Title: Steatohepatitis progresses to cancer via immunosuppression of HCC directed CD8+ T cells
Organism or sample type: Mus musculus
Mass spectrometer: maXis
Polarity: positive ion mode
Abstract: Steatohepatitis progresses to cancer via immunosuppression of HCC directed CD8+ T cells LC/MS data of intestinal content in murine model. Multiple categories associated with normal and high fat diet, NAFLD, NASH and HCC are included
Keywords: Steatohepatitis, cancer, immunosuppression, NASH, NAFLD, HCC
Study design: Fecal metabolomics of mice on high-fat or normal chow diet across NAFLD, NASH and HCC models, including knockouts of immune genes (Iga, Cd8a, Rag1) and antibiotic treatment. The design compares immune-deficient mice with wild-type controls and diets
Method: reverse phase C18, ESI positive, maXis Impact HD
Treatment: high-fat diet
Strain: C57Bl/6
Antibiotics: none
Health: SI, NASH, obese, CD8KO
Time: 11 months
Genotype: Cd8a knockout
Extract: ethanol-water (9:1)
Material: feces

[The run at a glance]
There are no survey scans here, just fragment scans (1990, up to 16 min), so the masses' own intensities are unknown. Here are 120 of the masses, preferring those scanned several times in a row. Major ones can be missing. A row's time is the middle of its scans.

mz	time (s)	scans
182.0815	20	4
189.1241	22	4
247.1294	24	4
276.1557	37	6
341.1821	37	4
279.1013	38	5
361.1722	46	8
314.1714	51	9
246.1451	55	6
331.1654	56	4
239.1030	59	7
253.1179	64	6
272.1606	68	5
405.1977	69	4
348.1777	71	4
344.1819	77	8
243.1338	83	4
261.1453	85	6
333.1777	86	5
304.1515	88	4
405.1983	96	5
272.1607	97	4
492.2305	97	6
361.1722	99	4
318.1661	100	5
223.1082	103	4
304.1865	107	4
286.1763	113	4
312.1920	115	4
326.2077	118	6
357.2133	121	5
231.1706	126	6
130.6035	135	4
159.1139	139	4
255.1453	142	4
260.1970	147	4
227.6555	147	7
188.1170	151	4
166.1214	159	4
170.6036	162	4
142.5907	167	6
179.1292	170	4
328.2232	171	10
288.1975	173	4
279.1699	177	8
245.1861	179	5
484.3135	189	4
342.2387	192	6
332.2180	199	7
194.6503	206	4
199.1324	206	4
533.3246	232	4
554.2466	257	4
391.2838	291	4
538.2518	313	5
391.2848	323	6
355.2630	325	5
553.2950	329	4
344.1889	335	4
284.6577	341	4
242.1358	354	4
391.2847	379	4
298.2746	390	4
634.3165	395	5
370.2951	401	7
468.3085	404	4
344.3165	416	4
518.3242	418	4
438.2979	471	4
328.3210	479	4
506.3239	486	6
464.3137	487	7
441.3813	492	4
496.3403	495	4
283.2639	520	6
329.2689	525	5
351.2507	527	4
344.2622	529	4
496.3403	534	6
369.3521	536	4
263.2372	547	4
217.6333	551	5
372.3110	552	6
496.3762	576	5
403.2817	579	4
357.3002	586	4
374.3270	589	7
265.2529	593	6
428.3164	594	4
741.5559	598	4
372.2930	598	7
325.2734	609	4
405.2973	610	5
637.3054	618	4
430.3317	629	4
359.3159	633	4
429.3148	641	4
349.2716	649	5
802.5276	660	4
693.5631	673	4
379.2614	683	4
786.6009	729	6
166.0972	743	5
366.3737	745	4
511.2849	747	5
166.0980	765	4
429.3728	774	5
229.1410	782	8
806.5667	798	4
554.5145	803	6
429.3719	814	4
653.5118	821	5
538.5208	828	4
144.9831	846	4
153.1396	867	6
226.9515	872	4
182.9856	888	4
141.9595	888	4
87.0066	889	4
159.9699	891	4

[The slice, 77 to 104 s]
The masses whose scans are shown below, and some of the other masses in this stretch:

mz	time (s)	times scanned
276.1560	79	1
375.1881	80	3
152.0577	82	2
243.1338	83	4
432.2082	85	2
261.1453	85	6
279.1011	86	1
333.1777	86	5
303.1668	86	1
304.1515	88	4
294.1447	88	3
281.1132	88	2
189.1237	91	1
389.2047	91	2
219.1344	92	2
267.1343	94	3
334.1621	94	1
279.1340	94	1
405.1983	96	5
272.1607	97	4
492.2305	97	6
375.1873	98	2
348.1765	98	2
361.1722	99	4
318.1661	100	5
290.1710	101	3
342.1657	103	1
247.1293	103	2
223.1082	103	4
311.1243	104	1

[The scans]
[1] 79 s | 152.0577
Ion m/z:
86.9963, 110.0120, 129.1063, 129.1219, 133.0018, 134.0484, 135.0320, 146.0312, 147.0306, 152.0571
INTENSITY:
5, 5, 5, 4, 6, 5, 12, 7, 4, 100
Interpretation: Composition C5H6N5O+; not identified further. This scan alone may not settle the call.

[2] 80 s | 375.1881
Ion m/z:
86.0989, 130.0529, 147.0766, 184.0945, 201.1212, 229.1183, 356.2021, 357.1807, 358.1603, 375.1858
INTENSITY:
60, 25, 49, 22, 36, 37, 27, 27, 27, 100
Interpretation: Small ions: 147.0766 C5H11N2O3+. Formula: undetermined. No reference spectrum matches.

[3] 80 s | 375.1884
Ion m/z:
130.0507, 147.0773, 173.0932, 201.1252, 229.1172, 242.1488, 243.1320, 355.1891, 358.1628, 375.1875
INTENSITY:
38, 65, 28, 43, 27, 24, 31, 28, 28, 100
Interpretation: Ion formula probably C15H27N4O7+.

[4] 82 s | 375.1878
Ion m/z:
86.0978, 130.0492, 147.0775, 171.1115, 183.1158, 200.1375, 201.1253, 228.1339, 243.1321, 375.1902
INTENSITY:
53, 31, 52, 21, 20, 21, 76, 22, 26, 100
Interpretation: Ion formula probably C15H27N4O7+.

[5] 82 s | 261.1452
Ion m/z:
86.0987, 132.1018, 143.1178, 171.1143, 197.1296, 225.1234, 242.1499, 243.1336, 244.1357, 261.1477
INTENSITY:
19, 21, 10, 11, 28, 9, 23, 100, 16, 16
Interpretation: Tentatively Glu-Leu, CC(C)CC(NC(=O)C(N)CCC(=O)O)C(=O)O or a related isomer (C11H20N2O5, [M+H]+). Likely class: Carboxylic acids and derivatives.
Possible structures for C11H20N2O5 [M+H]+ (probability):
Glu-Leu, CC(C)CC(NC(=O)C(N)CCC(=O)O)C(=O)O: 0.18
glutamylisoleucine, CCC(C)C(NC(=O)C(N)CCC(=O)O)C(=O)O: 0.14
gamma-Glutamylleucine, CC(C)CC(NC(=O)CCC(N)C(=O)O)C(=O)O: 0.05
other: 0.63
Fragment ions:
m/z 261.1477 C11H21N2O5+ (precursor)
m/z 243.1336 C11H19N2O4+ loss of H2O
m/z 225.1234 C11H17N2O3+ loss of 2 H2O
m/z 197.1296 C10H17N2O2+ loss of CH2O2 + H2O
m/z 171.1143 C8H15N2O2+ loss of C3H6O3
m/z 143.1178 C7H15N2O+
m/z 132.1018 C6H14NO2+

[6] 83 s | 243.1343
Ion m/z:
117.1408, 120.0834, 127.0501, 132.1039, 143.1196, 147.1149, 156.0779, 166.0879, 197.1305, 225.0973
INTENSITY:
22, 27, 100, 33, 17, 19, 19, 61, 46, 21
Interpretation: Precursor loses CH2O2 to 197.1305. Small ions: 127.0501 C5H7N2O2+. Formula: undetermined. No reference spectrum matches.

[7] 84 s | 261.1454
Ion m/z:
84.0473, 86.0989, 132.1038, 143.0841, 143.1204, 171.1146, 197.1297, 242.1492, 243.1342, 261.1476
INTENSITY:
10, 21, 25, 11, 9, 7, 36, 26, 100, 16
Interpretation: Ion C11H21N2O5+, likely [M+H]+ of C11H20N2O5; structure open. This scan alone may not settle the call.
Possible structures for C11H20N2O5 [M+H]+ (probability):
gamma-Glutamylleucine, CC(C)CC(NC(=O)CCC(N)C(=O)O)C(=O)O: 0.11
other: 0.89
Fragment ions:
m/z 261.1476 C11H21N2O5+ (precursor)
m/z 243.1342 C11H19N2O4+ loss of H2O
m/z 197.1297 C10H17N2O2+ loss of CH2O2 + H2O

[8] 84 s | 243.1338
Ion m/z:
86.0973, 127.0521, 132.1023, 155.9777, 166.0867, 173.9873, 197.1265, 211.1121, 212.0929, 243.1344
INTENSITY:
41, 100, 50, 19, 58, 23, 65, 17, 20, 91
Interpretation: Ion formula probably C11H19N2O4+.

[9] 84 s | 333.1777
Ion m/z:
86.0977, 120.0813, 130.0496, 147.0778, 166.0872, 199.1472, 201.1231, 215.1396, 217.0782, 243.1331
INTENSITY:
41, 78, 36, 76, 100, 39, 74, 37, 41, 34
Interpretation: Ion formula probably C13H25N4O6+. This scan alone may not settle the call.
Possible structures for C13H24N4O6 [M+H]+ (probability):
Ser-Asn-Ile, CCC(C)C(NC(=O)C(CC(N)=O)NC(=O)C(N)CO)C(=O)O: 0.13
Ser-Asn-Leu, CC(C)CC(NC(=O)C(CC(N)=O)NC(=O)C(N)CO)C(=O)O: 0.12
Asn-Ser-Ile, CCC(C)C(NC(=O)C(CO)NC(=O)C(N)CC(N)=O)C(=O)O: 0.03
Asn-Ser-Leu, CC(C)CC(NC(=O)C(CO)NC(=O)C(N)CC(N)=O)C(=O)O: 0.03
other: 0.69
Fragment ions:
m/z 215.1396 C10H19N2O3+
m/z 201.1231 C9H17N2O3+
m/z 166.0872 C9H12NO2+
m/z 147.0778 C5H11N2O3+
m/z 130.0496 C5H8NO3+
m/z 120.0813 C8H10N+
m/z 86.0977 C5H12N+

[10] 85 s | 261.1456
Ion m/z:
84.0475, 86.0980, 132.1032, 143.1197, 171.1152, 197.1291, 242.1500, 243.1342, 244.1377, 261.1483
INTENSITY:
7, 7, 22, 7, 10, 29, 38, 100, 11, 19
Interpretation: Ion C11H21N2O5+, likely [M+H]+ of C11H20N2O5; structure open. This scan alone may not settle the call.
Possible structures for C11H20N2O5 [M+H]+ (probability):
gamma-Glutamylleucine, CC(C)CC(NC(=O)CCC(N)C(=O)O)C(=O)O: 0.33
2-[[(4S)-4-amino-4-carboxybutanoyl]amino]hexanoic acid, CCCCC(NC(=O)CCC(N)C(=O)O)C(=O)O: 0.05
other: 0.62
Fragment ions:
m/z 261.1483 C11H21N2O5+ (precursor)
m/z 243.1342 C11H19N2O4+ loss of H2O
m/z 197.1291 C10H17N2O2+ loss of CH2O2 + H2O
m/z 132.1032 C6H14NO2+

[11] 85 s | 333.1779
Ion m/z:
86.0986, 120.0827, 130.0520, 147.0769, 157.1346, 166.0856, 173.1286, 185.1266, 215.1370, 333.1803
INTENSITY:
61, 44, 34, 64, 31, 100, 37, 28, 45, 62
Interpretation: Ion formula probably C13H25N4O6+. This scan alone may not settle the call.

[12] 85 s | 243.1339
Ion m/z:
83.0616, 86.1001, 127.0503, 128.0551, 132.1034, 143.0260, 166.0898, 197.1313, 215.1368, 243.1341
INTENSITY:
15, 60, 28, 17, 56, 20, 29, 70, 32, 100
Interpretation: Ion formula probably C11H19N2O4+.

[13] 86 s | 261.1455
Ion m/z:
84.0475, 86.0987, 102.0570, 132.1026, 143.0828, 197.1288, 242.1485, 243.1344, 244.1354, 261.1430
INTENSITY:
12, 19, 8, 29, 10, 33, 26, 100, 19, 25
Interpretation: Ion C11H21N2O5+, likely [M+H]+ of C11H20N2O5; structure open. This scan alone may not settle the call.
Possible structures for C11H20N2O5 [M+H]+ (probability):
gamma-Glutamylleucine, CC(C)CC(NC(=O)CCC(N)C(=O)O)C(=O)O: 0.11
other: 0.89
Fragment ions:
m/z 261.1430 C11H21N2O5+ (precursor)
m/z 243.1344 C11H19N2O4+ loss of H2O
m/z 197.1288 C10H17N2O2+ loss of CH2O2 + H2O
m/z 143.0828 C6H11N2O2+
m/z 132.1026 C6H14NO2+

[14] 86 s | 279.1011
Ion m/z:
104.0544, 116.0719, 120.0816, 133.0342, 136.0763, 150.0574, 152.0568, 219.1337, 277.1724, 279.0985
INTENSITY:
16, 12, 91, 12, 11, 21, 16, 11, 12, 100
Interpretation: Small ions: 136.0763 C8H10NO+, 120.0816 C8H10N+, 116.0719 C5H10NO2+. Possible markers: 120.0816 (phenylalanine immonium). Formula: undetermined. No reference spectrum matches.

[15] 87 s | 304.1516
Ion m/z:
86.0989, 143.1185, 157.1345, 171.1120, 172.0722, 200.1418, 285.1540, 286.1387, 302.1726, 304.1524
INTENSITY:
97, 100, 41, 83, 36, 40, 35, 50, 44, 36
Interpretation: Small ions: 157.1345 C8H17N2O+, 143.1185 C7H15N2O+. Formula: undetermined. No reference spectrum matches.

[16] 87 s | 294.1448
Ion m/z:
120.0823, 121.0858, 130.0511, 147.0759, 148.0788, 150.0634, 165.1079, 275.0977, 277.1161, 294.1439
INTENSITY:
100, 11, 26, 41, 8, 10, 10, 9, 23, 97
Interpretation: Small ions: 130.0511 C5H8NO3+. Formula: undetermined. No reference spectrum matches.

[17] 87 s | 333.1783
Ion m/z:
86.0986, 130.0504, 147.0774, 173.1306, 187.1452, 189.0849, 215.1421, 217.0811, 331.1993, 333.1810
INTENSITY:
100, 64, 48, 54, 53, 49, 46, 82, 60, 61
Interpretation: Ion formula probably C16H26N2NaO4+.
Fragment ions:
m/z 333.1810 C16H26N2NaO4+ (precursor)
m/z 215.1421 C13H20NaO+
m/z 189.0849 C5H14N2NaO4+
m/z 187.1452 C9H19N2O2+
m/z 147.0774 C5H11N2O3+
m/z 130.0504 C5H8NO3+

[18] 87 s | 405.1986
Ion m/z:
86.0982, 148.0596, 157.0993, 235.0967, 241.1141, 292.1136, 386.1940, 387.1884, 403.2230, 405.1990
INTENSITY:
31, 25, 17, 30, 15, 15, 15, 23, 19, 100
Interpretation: Ion formula probably C16H29N4O8+.
Possible structures for C16H28N4O8 [M+H]+ (probability):
CC(C)CC(N)C(=O)NCC(=O)NC(CO)C(=O)NC(CCC(=O)O)C(=O)O: 0.22
CC(C)CC(N)C(=O)NC(CO)C(=O)NCC(=O)NC(CCC(=O)O)C(=O)O: 0.05
other: 0.73
Fragment ions:
m/z 405.1990 C16H29N4O8+ (precursor)
m/z 387.1884 C16H27N4O7+ loss of H2O
m/z 292.1136 C10H18N3O7+
m/z 241.1141 C6H17N4O6+
m/z 235.0967 C13H15O4+

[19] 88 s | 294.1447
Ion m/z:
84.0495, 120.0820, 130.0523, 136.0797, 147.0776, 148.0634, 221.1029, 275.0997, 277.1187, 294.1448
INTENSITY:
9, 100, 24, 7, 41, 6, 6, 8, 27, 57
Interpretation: Tentatively Phe-Gln, NC(=O)CCC(NC(=O)C(N)Cc1ccccc1)C(=O)O or a related isomer (C14H19N3O4, [M+H]+).
Possible structures for C14H19N3O4 [M+H]+ (probability):
Phe-Gln, NC(=O)CCC(NC(=O)C(N)Cc1ccccc1)C(=O)O: 0.23
other: 0.77
Fragment ions:
m/z 294.1448 C14H20N3O4+ (precursor)
m/z 277.1187 C14H17N2O4+ loss of NH3
m/z 147.0776 C5H11N2O3+
m/z 130.0523 C8H6N2+•
m/z 120.0820 C8H10N+

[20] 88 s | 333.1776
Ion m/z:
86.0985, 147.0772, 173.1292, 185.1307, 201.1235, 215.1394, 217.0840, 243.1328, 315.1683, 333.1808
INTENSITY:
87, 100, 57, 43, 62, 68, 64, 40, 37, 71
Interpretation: Precursor loses H2O to 315.1683. Formula: undetermined. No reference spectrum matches.

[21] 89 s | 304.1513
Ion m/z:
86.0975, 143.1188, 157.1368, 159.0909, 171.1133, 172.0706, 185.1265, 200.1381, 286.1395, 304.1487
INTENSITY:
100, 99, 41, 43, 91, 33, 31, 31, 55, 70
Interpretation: Small ions: 143.1188 C7H15N2O+, 86.0975 C5H12N+. Possible markers: 86.0975 (leucine or isoleucine immonium). Ranked ion formulas (unconfirmed): C12H22N3O6+ 0.15. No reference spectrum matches.

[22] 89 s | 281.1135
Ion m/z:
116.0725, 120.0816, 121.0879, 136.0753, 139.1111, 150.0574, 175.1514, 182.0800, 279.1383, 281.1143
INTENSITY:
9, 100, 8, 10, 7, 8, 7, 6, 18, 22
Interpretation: Ion C13H17N2O5+, likely [M+H]+ of C13H16N2O5; structure open. Likely class: Carboxylic acids and derivatives.
Possible structures for C13H16N2O5 [M+H]+ (probability):
H-phe-asp-oh, NC(Cc1ccccc1)C(=O)NC(CC(=O)O)C(=O)O: 0.39
Asp-Phe, NC(CC(=O)O)C(=O)NC(Cc1ccccc1)C(=O)O: 0.11
beta-aspartyl-phenylalanine, NC(CC(=O)NC(Cc1ccccc1)C(=O)O)C(=O)O: 0.04
other: 0.46
Fragment ions:
m/z 281.1143 C13H17N2O5+ (precursor)
m/z 136.0753 C8H10NO+
m/z 120.0816 C8H10N+

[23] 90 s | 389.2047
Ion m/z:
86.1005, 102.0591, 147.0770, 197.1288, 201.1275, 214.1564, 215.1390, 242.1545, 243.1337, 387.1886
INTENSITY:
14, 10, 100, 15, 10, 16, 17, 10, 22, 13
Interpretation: Ion formula probably C16H29N4O7+.
Possible structures for C16H28N4O7 [M+H]+ (probability):
Leu-Glu-Gln, CC(C)CC(N)C(=O)NC(CCC(=O)O)C(=O)NC(CCC(N)=O)C(=O)O: 0.39
Ile-Glu-Gln, CCC(C)C(N)C(=O)NC(CCC(=O)O)C(=O)NC(CCC(N)=O)C(=O)O: 0.03
other: 0.58
Fragment ions:
m/z 243.1337 C11H19N2O4+
m/z 215.1390 C10H19N2O3+
m/z 214.1564 C10H20N3O2+
m/z 201.1275 C14H17O+
m/z 197.1288 C10H17N2O2+
m/z 147.0770 C5H11N2O3+

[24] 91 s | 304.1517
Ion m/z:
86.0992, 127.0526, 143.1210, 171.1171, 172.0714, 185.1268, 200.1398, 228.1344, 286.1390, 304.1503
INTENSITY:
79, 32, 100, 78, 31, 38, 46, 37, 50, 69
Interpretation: Small ions: 172.0714 C6H10N3O3+. Formula: undetermined. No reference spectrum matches.

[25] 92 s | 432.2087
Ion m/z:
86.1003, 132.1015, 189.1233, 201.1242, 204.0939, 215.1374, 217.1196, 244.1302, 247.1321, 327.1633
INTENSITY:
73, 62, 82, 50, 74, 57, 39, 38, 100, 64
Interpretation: Formula: undetermined. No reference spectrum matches.

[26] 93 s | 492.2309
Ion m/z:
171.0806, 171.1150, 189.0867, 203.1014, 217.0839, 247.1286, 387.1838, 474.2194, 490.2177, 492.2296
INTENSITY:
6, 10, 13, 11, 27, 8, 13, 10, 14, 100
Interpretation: Ion C19H34N5O10+, likely [M+H]+ of C19H33N5O10; structure open. Likely class: Polypeptides. This scan alone may not settle the call.
Fragment ions:
m/z 492.2296 C19H34N5O10+ (precursor)
m/z 474.2194 C19H32N5O9+ loss of H2O
m/z 217.0839 C8H13N2O5+
m/z 171.0806 C12H11O+

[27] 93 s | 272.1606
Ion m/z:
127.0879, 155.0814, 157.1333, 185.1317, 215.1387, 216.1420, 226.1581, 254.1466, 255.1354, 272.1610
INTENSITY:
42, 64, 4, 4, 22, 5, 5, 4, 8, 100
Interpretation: Tentatively Gly-Pro-Val, CC(C)C(NC(=O)C1CCCN1C(=O)CN)C(=O)O or a related isomer (C12H21N3O4, [M+H]+).
Fragment ions:
m/z 272.1610 C12H22N3O4+ (precursor)
m/z 255.1354 C12H19N2O4+ loss of NH3
m/z 215.1387 C10H19N2O3+ loss of C2H3NO
m/z 157.1333 C8H17N2O+
m/z 155.0814 C7H11N2O2+
m/z 127.0879 C6H11N2O+

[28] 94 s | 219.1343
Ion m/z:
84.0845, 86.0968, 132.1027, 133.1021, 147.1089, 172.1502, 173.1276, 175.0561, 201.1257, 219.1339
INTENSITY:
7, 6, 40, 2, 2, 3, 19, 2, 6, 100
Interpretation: Tentatively Serylleucine, CC(C)CC(NC(=O)C(N)CO)C(=O)O or a related isomer (C9H18N2O4, [M+H]+). This scan alone may not settle the call.
Possible structures for C9H18N2O4 [M+H]+ (probability):
Serylleucine, CC(C)CC(NC(=O)C(N)CO)C(=O)O: 0.35
CC(C)CC(NC(=O)C(O)CN)C(=O)O: 0.03
other: 0.62
Fragment ions:
m/z 219.1339 C9H19N2O4+ (precursor)
m/z 132.1027 C6H14NO2+ loss of C3H5NO2
m/z 86.0968 C5H12N+

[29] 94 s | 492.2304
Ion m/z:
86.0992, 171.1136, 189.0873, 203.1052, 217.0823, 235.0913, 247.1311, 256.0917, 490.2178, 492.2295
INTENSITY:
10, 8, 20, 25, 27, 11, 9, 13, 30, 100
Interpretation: Ion C19H34N5O10+, likely [M+H]+ of C19H33N5O10; structure open. This scan alone may not settle the call.
Fragment ions:
m/z 492.2295 C19H34N5O10+ (precursor)
m/z 247.1311 C10H19N2O5+
m/z 217.0823 C8H13N2O5+
m/z 203.1052 C11H13N3O+•
m/z 189.0873 C7H13N2O4+
m/z 171.1136 C8H15N2O2+

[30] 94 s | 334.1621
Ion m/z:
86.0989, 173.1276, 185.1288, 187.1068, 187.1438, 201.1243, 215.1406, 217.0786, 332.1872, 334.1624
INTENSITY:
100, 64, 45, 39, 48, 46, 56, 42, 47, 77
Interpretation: Formula: undetermined. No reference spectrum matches.

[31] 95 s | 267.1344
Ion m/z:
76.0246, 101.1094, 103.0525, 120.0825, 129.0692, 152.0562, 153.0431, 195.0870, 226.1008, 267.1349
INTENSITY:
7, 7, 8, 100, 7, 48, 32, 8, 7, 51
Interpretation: Ion C13H19N2O4+, likely [M+H]+ of C13H18N2O4; structure open. Much of the strong signal is not assigned to this ion.

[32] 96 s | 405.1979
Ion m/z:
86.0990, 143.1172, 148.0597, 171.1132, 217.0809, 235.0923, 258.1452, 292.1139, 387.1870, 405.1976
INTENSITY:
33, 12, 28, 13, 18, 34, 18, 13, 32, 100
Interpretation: Ion formula probably C16H29N4O8+.
Possible structures for C16H28N4O8 [M+H]+ (probability):
CC(C)CC(N)C(=O)NCC(=O)NC(CO)C(=O)NC(CCC(=O)O)C(=O)O: 0.21
CC(C)CC(N)C(=O)NC(CO)C(=O)NCC(=O)NC(CCC(=O)O)C(=O)O: 0.05
other: 0.74
Fragment ions:
m/z 405.1976 C16H29N4O8+ (precursor)
m/z 387.1870 C16H27N4O7+ loss of H2O
m/z 292.1139 C10H18N3O7+
m/z 258.1452 C11H20N3O4+
m/z 235.0923 C8H15N2O6+
m/z 171.1132 C8H15N2O2+

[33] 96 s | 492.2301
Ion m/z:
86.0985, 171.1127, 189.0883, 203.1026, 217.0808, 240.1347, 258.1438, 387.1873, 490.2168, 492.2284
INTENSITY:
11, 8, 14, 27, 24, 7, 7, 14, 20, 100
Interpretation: Formula: undetermined. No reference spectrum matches.

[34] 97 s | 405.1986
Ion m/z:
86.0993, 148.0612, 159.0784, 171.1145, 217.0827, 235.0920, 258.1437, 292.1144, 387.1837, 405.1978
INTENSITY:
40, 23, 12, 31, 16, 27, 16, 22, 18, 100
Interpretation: Ion formula probably C16H29N4O8+.

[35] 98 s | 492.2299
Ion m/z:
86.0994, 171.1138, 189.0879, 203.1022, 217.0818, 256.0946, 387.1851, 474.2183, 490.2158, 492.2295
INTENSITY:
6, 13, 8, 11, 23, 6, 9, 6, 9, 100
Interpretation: Ion C19H34N5O10+, likely [M+H]+ of C19H33N5O10; structure open.
Fragment ions:
m/z 492.2295 C19H34N5O10+ (precursor)
m/z 256.0946 C10H14N3O5+
m/z 217.0818 C8H13N2O5+
m/z 189.0879 C7H13N2O4+
m/z 171.1138 C8H15N2O2+

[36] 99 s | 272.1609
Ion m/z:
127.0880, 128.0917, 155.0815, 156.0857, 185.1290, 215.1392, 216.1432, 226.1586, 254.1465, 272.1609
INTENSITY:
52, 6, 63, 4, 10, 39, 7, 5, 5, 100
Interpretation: Tentatively Gly-Pro-Val, CC(C)C(NC(=O)C1CCCN1C(=O)CN)C(=O)O or a related isomer (C12H21N3O4, [M+H]+).
Fragment ions:
m/z 272.1609 C12H22N3O4+ (precursor)
m/z 215.1392 C10H19N2O3+ loss of C2H3NO
m/z 185.1290 C9H17N2O2+ loss of C3H5NO2
m/z 155.0815 C7H11N2O2+
m/z 127.0880 C6H11N2O+

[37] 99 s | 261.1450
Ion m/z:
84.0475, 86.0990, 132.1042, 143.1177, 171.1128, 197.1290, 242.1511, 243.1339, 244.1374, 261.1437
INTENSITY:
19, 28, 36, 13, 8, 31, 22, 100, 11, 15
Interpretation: Ion C11H21N2O5+, likely [M+H]+ of C11H20N2O5; structure open. This scan alone may not settle the call.
Fragment ions:
m/z 261.1437 C11H21N2O5+ (precursor)
m/z 243.1339 C11H19N2O4+ loss of H2O
m/z 197.1290 C10H17N2O2+ loss of CH2O2 + H2O
m/z 171.1128 C8H15N2O2+ loss of C3H6O3
m/z 143.1177 C7H15N2O+

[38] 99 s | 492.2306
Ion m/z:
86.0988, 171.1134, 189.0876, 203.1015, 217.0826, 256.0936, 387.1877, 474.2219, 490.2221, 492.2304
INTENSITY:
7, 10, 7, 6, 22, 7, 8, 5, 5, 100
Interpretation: Ion C19H34N5O10+, likely [M+H]+ of C19H33N5O10; structure open.
Fragment ions:
m/z 492.2304 C19H34N5O10+ (precursor)
m/z 474.2219 C19H32N5O9+ loss of H2O
m/z 387.1877 C16H27N4O7+
m/z 256.0936 C10H14N3O5+
m/z 217.0826 C8H13N2O5+
m/z 189.0876 C7H13N2O4+
m/z 171.1134 C8H15N2O2+

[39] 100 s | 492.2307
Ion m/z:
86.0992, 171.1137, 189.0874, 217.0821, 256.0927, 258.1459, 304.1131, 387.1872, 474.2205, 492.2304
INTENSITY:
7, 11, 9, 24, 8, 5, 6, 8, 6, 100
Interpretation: Ion C19H34N5O10+, likely [M+H]+ of C19H33N5O10; structure open.
Fragment ions:
m/z 492.2304 C19H34N5O10+ (precursor)
m/z 474.2205 C19H32N5O9+ loss of H2O
m/z 387.1872 C16H27N4O7+
m/z 258.1459 C11H20N3O4+
m/z 256.0927 C10H14N3O5+
m/z 217.0821 C8H13N2O5+
m/z 189.0874 C7H13N2O4+
m/z 171.1137 C8H15N2O2+

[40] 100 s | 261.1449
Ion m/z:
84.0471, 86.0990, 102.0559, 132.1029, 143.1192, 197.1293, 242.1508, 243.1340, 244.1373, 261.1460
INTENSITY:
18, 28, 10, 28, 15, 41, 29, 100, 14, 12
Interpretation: Ion C11H21N2O5+, likely [M+H]+ of C11H20N2O5; structure open. This scan alone may not settle the call.
Possible structures for C11H20N2O5 [M+H]+ (probability):
Glu-Leu, CC(C)CC(NC(=O)C(N)CCC(=O)O)C(=O)O: 0.06
gamma-Glutamylleucine, CC(C)CC(NC(=O)CCC(N)C(=O)O)C(=O)O: 0.04
other: 0.90
Fragment ions:
m/z 261.1460 C11H21N2O5+ (precursor)
m/z 243.1340 C11H19N2O4+ loss of H2O
m/z 197.1293 C10H17N2O2+ loss of CH2O2 + H2O
m/z 143.1192 C7H15N2O+
m/z 132.1029 C6H14NO2+
m/z 102.0559 C4H8NO2+

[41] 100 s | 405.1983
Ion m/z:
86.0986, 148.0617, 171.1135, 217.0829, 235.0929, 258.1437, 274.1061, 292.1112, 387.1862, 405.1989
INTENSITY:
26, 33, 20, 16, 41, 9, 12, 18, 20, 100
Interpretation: Ion C16H29N4O8+, likely [M+H]+ of C16H28N4O8; structure open.
Possible structures for C16H28N4O8 [M+H]+ (probability):
CC(C)CC(N)C(=O)NCC(=O)NC(CO)C(=O)NC(CCC(=O)O)C(=O)O: 0.27
CCC(C)C(N)C(=O)NCC(=O)NC(CO)C(=O)NC(CCC(=O)O)C(=O)O (in silico): 0.06
other: 0.67
Fragment ions:
m/z 405.1989 C16H29N4O8+ (precursor)
m/z 235.0929 C8H15N2O6+
m/z 217.0829 C8H13N2O5+
m/z 171.1135 C8H15N2O2+
m/z 148.0617 C5H10NO4+

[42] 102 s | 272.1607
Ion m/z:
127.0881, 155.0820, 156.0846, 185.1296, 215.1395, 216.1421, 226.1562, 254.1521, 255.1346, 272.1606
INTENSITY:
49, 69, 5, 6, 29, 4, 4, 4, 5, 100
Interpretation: Tentatively Gly-Pro-Val, CC(C)C(NC(=O)C1CCCN1C(=O)CN)C(=O)O or a related isomer (C12H21N3O4, [M+H]+).
Fragment ions:
m/z 272.1606 C12H22N3O4+ (precursor)
m/z 255.1346 C12H19N2O4+ loss of NH3
m/z 254.1521 C12H20N3O3+ loss of H2O
m/z 226.1562 C11H20N3O2+ loss of CH2O2
m/z 215.1395 C10H19N2O3+ loss of C2H3NO
m/z 185.1296 C9H17N2O2+ loss of C3H5NO2
m/z 155.0820 C7H11N2O2+

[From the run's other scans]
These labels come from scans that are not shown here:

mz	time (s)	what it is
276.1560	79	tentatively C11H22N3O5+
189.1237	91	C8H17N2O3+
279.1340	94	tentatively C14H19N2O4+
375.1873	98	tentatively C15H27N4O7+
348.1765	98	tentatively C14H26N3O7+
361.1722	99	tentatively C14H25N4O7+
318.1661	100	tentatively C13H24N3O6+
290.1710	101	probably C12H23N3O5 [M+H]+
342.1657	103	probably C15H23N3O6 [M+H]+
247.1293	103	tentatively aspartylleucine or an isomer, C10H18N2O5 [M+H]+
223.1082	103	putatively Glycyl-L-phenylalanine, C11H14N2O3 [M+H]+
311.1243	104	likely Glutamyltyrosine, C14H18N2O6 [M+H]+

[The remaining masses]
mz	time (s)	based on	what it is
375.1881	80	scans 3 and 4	tentatively C15H27N4O7+
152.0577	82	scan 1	probably C5H6N5O+
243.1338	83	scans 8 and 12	tentatively C11H19N2O4+
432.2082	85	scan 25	unknown
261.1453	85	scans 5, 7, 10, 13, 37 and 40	tentatively Glu-Leu or an isomer, C11H20N2O5 [M+H]+
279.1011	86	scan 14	unknown
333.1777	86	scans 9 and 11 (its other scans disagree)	tentatively C13H25N4O6+
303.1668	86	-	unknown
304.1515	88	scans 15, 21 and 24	unknown
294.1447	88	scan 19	tentatively Phe-Gln or an isomer, C14H19N3O4 [M+H]+
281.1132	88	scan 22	probably C13H16N2O5 [M+H]+
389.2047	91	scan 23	tentatively C16H29N4O7+
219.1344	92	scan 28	tentatively Serylleucine or an isomer, C9H18N2O4 [M+H]+
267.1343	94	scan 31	probably C13H18N2O4 [M+H]+ (the spectrum may be mixed)
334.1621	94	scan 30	unknown
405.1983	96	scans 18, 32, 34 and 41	probably C16H28N4O8 [M+H]+
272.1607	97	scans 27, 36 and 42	tentatively Gly-Pro-Val or an isomer, C12H21N3O4 [M+H]+
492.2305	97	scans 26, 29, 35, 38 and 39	probably C19H33N5O10 [M+H]+